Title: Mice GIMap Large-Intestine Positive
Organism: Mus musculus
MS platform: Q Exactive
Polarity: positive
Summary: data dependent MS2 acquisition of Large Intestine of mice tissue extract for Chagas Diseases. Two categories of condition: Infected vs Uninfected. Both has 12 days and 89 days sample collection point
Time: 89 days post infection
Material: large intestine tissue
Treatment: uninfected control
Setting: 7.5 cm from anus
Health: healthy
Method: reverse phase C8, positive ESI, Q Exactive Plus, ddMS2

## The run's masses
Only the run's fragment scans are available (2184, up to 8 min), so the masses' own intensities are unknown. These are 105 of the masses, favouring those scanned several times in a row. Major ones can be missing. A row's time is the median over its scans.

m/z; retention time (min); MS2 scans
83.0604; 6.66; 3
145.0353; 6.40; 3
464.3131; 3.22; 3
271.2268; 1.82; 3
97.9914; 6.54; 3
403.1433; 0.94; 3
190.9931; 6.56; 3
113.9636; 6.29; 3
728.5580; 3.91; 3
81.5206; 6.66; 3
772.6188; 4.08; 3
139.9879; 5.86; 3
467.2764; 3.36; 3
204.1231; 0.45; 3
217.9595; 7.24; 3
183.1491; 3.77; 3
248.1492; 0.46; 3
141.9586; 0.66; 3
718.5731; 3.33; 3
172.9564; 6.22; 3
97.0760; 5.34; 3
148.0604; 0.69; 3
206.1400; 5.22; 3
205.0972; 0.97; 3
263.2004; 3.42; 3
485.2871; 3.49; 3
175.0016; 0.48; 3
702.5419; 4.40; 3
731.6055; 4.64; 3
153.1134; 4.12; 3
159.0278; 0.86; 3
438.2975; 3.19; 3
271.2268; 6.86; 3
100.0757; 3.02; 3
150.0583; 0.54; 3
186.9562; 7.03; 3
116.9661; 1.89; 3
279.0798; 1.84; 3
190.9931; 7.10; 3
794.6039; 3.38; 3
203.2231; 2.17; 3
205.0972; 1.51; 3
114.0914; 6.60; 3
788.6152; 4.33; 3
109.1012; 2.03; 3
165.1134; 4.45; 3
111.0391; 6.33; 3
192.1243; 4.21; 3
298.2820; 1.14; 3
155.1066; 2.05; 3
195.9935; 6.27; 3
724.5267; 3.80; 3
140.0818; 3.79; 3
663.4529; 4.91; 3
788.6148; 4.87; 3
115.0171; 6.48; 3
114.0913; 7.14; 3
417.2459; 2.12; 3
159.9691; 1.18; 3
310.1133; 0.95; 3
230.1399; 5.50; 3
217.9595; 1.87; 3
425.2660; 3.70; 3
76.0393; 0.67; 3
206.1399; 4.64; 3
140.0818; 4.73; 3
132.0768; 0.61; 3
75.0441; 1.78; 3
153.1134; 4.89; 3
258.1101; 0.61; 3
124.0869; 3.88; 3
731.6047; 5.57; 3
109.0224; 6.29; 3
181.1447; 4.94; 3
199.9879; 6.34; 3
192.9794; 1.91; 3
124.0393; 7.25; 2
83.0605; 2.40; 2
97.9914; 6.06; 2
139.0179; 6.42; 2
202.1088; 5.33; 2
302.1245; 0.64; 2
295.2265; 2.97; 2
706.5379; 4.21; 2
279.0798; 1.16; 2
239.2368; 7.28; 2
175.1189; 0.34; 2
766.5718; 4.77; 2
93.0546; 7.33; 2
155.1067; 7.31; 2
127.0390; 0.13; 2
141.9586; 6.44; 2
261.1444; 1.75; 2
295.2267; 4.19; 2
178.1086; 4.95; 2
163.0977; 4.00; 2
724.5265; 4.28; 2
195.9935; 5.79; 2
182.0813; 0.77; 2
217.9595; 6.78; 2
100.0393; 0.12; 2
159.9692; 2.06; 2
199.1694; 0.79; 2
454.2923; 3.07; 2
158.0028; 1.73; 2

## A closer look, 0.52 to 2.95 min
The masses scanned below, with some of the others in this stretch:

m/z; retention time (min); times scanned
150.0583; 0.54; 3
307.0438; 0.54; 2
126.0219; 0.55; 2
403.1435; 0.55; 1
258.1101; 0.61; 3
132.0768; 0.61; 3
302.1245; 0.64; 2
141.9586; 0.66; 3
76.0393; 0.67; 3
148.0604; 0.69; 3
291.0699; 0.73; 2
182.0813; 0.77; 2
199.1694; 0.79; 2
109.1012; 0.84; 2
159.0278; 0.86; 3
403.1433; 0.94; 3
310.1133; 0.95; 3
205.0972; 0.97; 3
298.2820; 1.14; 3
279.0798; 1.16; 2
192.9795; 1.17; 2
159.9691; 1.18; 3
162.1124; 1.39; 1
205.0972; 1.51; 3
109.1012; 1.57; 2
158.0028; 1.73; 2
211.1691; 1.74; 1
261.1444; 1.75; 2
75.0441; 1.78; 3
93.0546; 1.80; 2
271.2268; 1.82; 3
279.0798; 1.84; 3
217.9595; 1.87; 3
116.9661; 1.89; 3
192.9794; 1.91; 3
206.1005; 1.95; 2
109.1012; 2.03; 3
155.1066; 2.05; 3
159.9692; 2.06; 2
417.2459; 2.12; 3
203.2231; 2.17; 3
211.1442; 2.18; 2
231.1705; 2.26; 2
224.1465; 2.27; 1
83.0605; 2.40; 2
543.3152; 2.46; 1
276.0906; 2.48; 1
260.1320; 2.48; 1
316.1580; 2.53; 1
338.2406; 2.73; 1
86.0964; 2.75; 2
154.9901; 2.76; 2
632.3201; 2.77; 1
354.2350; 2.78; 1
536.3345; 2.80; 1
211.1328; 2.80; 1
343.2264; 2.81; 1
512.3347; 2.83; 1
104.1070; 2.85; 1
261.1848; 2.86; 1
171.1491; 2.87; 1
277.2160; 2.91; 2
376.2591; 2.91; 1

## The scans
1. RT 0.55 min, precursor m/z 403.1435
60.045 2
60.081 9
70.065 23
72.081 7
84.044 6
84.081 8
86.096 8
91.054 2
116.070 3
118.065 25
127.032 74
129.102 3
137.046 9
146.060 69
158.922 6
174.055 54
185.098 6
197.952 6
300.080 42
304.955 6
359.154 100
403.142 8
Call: Mass differences fit CO2 to 359.154. Fragments with one fitting formula: 137.046 C5H5N4O+, 118.065 C8H8N+, 84.081 C5H10N+, 70.065 C4H8N+, 60.081 C3H10N+. Often a marker: 70.065 (proline immonium); isomers are possible. Candidate ion formulas, none certain: C19H23N4O4S+, score 0.75. The first would be C19H22N4O4S as [M+H]+.

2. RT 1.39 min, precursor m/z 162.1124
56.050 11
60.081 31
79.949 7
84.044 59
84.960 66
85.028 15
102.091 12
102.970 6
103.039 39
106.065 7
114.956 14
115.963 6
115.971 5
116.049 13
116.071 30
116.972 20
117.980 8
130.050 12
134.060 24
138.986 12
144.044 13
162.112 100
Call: Mass differences fit C2H6O to 116.071, C3H9N to 103.039, C2H4O2 to 102.091. The ion is C7H16NO3+.

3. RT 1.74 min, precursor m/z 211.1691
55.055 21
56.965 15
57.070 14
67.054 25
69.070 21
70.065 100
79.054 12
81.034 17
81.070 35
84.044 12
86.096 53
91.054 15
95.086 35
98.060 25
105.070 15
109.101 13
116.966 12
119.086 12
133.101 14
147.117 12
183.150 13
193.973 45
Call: Fragments with one fitting formula: 95.086 C7H11+, 81.070 C6H9+, 69.070 C5H9+, 67.054 C5H7+, 55.055 C4H7+.

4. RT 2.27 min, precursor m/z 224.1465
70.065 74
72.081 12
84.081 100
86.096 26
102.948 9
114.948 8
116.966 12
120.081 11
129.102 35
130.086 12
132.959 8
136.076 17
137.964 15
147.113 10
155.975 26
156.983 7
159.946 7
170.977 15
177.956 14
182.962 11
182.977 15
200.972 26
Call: Fragments with one fitting formula: 129.102 C6H13N2O+, 86.096 C5H12N+, 84.081 C5H10N+, 72.081 C4H10N+, 70.065 C4H8N+. Often a marker: 86.096 (leucine or isoleucine immonium), 84.081 (lysine or pipecolate immonium), 70.065 (proline immonium); isomers are possible.

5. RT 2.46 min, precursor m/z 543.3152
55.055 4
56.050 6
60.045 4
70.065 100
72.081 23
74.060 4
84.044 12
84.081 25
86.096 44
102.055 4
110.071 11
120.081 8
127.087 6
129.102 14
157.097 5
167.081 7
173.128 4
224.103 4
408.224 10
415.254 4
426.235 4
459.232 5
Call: Tentative composition C24H43N6O8+. This spectrum alone may not be enough to confirm it.

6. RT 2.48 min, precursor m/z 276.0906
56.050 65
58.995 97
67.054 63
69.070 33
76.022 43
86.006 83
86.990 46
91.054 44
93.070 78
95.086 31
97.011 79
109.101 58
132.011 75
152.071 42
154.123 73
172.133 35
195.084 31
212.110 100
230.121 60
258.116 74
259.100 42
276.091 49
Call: Fragments with one fitting formula: 154.123 C9H16NO+, 109.101 C8H13+, 93.070 C7H9+, 67.054 C5H7+, 56.050 C3H6N+. Candidate ion formulas, none certain: C11H18NO5S+, score 0.56. The first would be C11H17NO5S as [M+H]+.

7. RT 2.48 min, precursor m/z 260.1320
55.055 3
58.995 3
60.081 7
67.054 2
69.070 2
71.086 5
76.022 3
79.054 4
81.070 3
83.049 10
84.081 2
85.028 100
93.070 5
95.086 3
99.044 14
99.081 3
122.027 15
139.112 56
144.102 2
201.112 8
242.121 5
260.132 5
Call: Likely formula C12H21NO3S ([M+H]+, ion C12H22NO3S+).

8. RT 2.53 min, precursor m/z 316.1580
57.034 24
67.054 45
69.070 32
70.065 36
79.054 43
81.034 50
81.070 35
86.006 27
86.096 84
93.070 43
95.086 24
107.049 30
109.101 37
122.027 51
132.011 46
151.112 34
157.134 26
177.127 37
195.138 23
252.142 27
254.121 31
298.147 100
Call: Mass differences fit H2O to 298.147, CH2O2 + H2O to 252.142. Tentative composition C15H26NO4S+.

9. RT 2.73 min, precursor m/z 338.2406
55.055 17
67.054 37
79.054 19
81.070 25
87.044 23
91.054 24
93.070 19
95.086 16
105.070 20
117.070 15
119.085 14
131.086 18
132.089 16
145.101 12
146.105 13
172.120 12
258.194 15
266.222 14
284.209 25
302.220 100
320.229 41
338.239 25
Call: Mass differences fit H2O to 320.229, 2 H2O to 302.220, 3 H2O to 284.209. Likely formula C20H32O4 ([M+H]+, ion C20H33O4+). What was isolated is the M+1 isotope of that ion.

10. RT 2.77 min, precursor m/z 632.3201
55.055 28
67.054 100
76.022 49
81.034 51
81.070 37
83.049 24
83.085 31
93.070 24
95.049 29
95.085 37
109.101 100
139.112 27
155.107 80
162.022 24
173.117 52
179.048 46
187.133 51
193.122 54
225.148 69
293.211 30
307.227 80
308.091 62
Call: Tentative composition C29H50N3O10S+.

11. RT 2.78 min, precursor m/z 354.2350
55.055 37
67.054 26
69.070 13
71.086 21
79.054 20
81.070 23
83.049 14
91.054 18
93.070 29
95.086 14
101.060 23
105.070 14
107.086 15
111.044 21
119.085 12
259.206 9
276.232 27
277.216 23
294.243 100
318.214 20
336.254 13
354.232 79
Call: Mass differences fit 2 H2O to 318.214. Tentative composition C20H33O5+. What was isolated is the M+1 isotope of that ion.

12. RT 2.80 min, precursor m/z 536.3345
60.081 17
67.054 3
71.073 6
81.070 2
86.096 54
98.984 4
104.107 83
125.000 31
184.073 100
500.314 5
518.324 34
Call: Mass differences fit H2O to 518.324. A weak lead: LPC 18:2;O, C26H50NO8P, [M+H]+.

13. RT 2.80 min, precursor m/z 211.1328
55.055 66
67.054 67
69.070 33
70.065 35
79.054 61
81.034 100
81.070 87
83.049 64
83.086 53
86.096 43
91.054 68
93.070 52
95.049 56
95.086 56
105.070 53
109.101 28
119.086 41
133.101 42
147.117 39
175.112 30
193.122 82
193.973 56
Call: Mass differences fit H2O to 193.122, 2 H2O to 175.112, CH2O2 + H2O to 147.117. Fragments with one fitting formula: 91.054 C7H7+, 81.070 C6H9+, 81.034 C5H5O+, 67.054 C5H7+, 55.055 C4H7+. Often a marker: 91.054 (benzyl or tropylium); isomers are possible.

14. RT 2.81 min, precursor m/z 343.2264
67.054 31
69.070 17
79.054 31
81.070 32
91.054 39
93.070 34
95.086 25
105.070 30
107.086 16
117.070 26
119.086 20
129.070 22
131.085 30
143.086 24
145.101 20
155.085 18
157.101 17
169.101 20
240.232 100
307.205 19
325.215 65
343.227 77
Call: Mass differences fit H2O to 325.215, 2 H2O to 307.205. The ion is C22H31O3+.
Possible structures for C22H32O4 [M+H-H2O]+ (probability):
Iloprost, CC#CCC(C)C(O)C=CC1C(O)CC2CC(=CCCCC(=O)O)CC21: 15%
other: 85%

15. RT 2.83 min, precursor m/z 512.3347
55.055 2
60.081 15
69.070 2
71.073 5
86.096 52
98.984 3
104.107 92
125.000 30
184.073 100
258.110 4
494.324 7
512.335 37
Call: A weak lead: LPC 16:0;O, C24H50NO8P, [M+H]+.

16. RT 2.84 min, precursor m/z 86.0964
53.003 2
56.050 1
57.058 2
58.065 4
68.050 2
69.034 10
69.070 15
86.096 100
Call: Mass differences fit NH3 to 69.070, C2H4 to 58.065. Likely formula C5H11N ([M+H]+, ion C5H12N+).
Possible structures for C5H11N [M+H]+ (probability):
pentan-2-imine, CCCC(C)=N: 6%
Piperidine, C1CCNCC1: 6%
other: 88%

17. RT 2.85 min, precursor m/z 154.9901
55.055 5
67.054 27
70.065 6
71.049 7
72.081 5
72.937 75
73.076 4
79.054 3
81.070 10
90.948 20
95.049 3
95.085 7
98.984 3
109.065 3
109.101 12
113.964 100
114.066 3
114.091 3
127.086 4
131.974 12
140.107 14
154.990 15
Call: Probably not a sample metabolite as such: iron adduct ion, FeC4H7N2O+.

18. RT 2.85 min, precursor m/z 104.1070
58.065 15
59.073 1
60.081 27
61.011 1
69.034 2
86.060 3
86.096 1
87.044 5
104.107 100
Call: Mass differences fit C2H6O to 58.065. [M]+ of C5H14NO, probably Choline, C[N+](C)(C)CCO. Class: Organonitrogen compounds.
Possible structures for C5H14NO [M]+ (probability):
Choline, C[N+](C)(C)CCO: 77%
other: 23%

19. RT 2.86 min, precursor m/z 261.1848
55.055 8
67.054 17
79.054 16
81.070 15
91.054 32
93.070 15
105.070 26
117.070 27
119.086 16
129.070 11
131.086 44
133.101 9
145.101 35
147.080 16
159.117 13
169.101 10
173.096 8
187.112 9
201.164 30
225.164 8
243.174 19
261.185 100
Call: Mass differences fit H2O to 243.174, 2 H2O to 225.164, C2H4O2 to 201.164. A weak lead: FA 17:4;O, C17H26O3, [M+H-H2O]+.

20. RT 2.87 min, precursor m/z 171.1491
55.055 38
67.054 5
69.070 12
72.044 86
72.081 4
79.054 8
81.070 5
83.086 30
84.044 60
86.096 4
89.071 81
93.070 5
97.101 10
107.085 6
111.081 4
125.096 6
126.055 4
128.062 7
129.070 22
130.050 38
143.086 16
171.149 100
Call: Likely formula C9H18N2O ([M+H]+, ion C9H19N2O+).
Possible structures for C9H18N2O [M+H]+ (probability):
3-Cyclohexyl-1,1-dimethylurea, CN(C)C(=O)NC1CCCCC1: 14%
other: 86%

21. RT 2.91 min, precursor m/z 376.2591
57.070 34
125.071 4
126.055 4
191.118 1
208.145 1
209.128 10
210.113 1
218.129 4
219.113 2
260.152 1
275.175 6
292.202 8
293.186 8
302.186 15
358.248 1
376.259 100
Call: [M+H]+ of C21H33N3O3, probably CC(C)(C)C(=O)Nc1cc(NC(=O)C(C)(C)C)cc(NC(=O)C(C)(C)C)c1.
Possible structures for C21H33N3O3 [M+H]+ (probability):
CC(C)(C)C(=O)Nc1cc(NC(=O)C(C)(C)C)cc(NC(=O)C(C)(C)C)c1: 75%
other: 25%

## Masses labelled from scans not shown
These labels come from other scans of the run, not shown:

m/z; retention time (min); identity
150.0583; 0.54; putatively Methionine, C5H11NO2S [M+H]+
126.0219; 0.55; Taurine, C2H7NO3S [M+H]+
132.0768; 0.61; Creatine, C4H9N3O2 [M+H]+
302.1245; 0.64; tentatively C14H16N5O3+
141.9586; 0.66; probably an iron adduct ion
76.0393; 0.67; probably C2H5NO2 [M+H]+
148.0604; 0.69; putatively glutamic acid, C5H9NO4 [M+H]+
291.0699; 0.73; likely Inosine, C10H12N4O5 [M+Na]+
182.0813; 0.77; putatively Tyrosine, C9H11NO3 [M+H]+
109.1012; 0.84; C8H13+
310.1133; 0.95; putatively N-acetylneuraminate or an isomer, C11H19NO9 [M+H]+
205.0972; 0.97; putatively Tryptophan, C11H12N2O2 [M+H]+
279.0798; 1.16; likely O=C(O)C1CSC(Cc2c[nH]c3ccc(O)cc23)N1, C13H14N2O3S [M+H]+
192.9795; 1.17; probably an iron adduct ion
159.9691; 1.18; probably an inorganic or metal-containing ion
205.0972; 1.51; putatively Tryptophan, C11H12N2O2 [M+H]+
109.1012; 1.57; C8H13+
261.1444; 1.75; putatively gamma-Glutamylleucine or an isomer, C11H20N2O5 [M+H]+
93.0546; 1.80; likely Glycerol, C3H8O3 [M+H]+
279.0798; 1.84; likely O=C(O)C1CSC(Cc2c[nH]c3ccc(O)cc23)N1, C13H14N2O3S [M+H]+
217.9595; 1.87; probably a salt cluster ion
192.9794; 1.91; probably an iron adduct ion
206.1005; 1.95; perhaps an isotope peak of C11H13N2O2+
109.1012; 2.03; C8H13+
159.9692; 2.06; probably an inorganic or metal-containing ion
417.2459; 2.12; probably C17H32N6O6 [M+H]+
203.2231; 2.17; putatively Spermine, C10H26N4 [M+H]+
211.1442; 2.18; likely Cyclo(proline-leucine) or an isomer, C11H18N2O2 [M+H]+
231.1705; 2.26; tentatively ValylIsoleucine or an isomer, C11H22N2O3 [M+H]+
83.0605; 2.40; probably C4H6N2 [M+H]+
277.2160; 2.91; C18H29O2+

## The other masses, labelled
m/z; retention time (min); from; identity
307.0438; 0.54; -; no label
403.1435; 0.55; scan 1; no label
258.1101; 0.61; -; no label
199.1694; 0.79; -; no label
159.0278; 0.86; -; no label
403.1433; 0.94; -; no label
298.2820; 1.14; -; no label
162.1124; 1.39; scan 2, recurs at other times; C7H16NO3+ (perhaps background, or a peak's tail)
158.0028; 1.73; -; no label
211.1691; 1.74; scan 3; no label
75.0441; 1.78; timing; probably [M+H-H2O]+ of the molecule that gives 93.0546 (likely Glycerol)
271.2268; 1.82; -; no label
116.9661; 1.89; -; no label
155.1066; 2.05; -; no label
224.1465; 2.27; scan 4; no label
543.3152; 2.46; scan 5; tentatively C24H43N6O8+
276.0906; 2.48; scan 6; no label
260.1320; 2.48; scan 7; probably C12H21NO3S [M+H]+
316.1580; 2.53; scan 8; tentatively C15H26NO4S+
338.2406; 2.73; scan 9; perhaps an isotope peak of C20H33O4+
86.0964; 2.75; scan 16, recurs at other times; probably C5H11N [M+H]+ (perhaps background, or a peak's tail)
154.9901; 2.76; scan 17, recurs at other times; probably an iron adduct ion (perhaps background, or a peak's tail)
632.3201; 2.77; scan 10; tentatively C29H50N3O10S+
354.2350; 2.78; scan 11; perhaps an isotope peak of C20H33O5+
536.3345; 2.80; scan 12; tentatively LPC 18:2;O, C26H50NO8P [M+H]+
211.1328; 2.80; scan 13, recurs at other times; no label (perhaps background, or a peak's tail)
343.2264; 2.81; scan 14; C22H31O3+
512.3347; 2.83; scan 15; tentatively LPC 16:0;O, C24H50NO8P [M+H]+
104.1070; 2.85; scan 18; likely Choline, C5H14NO [M]+
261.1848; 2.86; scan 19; tentatively FA 17:4;O, C17H26O3 [M+H-H2O]+
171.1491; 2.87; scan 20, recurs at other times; probably C9H18N2O [M+H]+ (perhaps background, or a peak's tail)
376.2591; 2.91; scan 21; likely CC(C)(C)C(=O)Nc1cc(NC(=O)C(C)(C)C)cc(NC(=O)C(C)(C)C)c1, C21H33N3O3 [M+H]+, usually a lab contaminant

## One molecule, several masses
- At 1.80 min, 2 masses probably come from one molecule, likely Glycerol (C3H8O3): 93.0546 [M+H]+ and 75.0441 [M+H-H2O]+.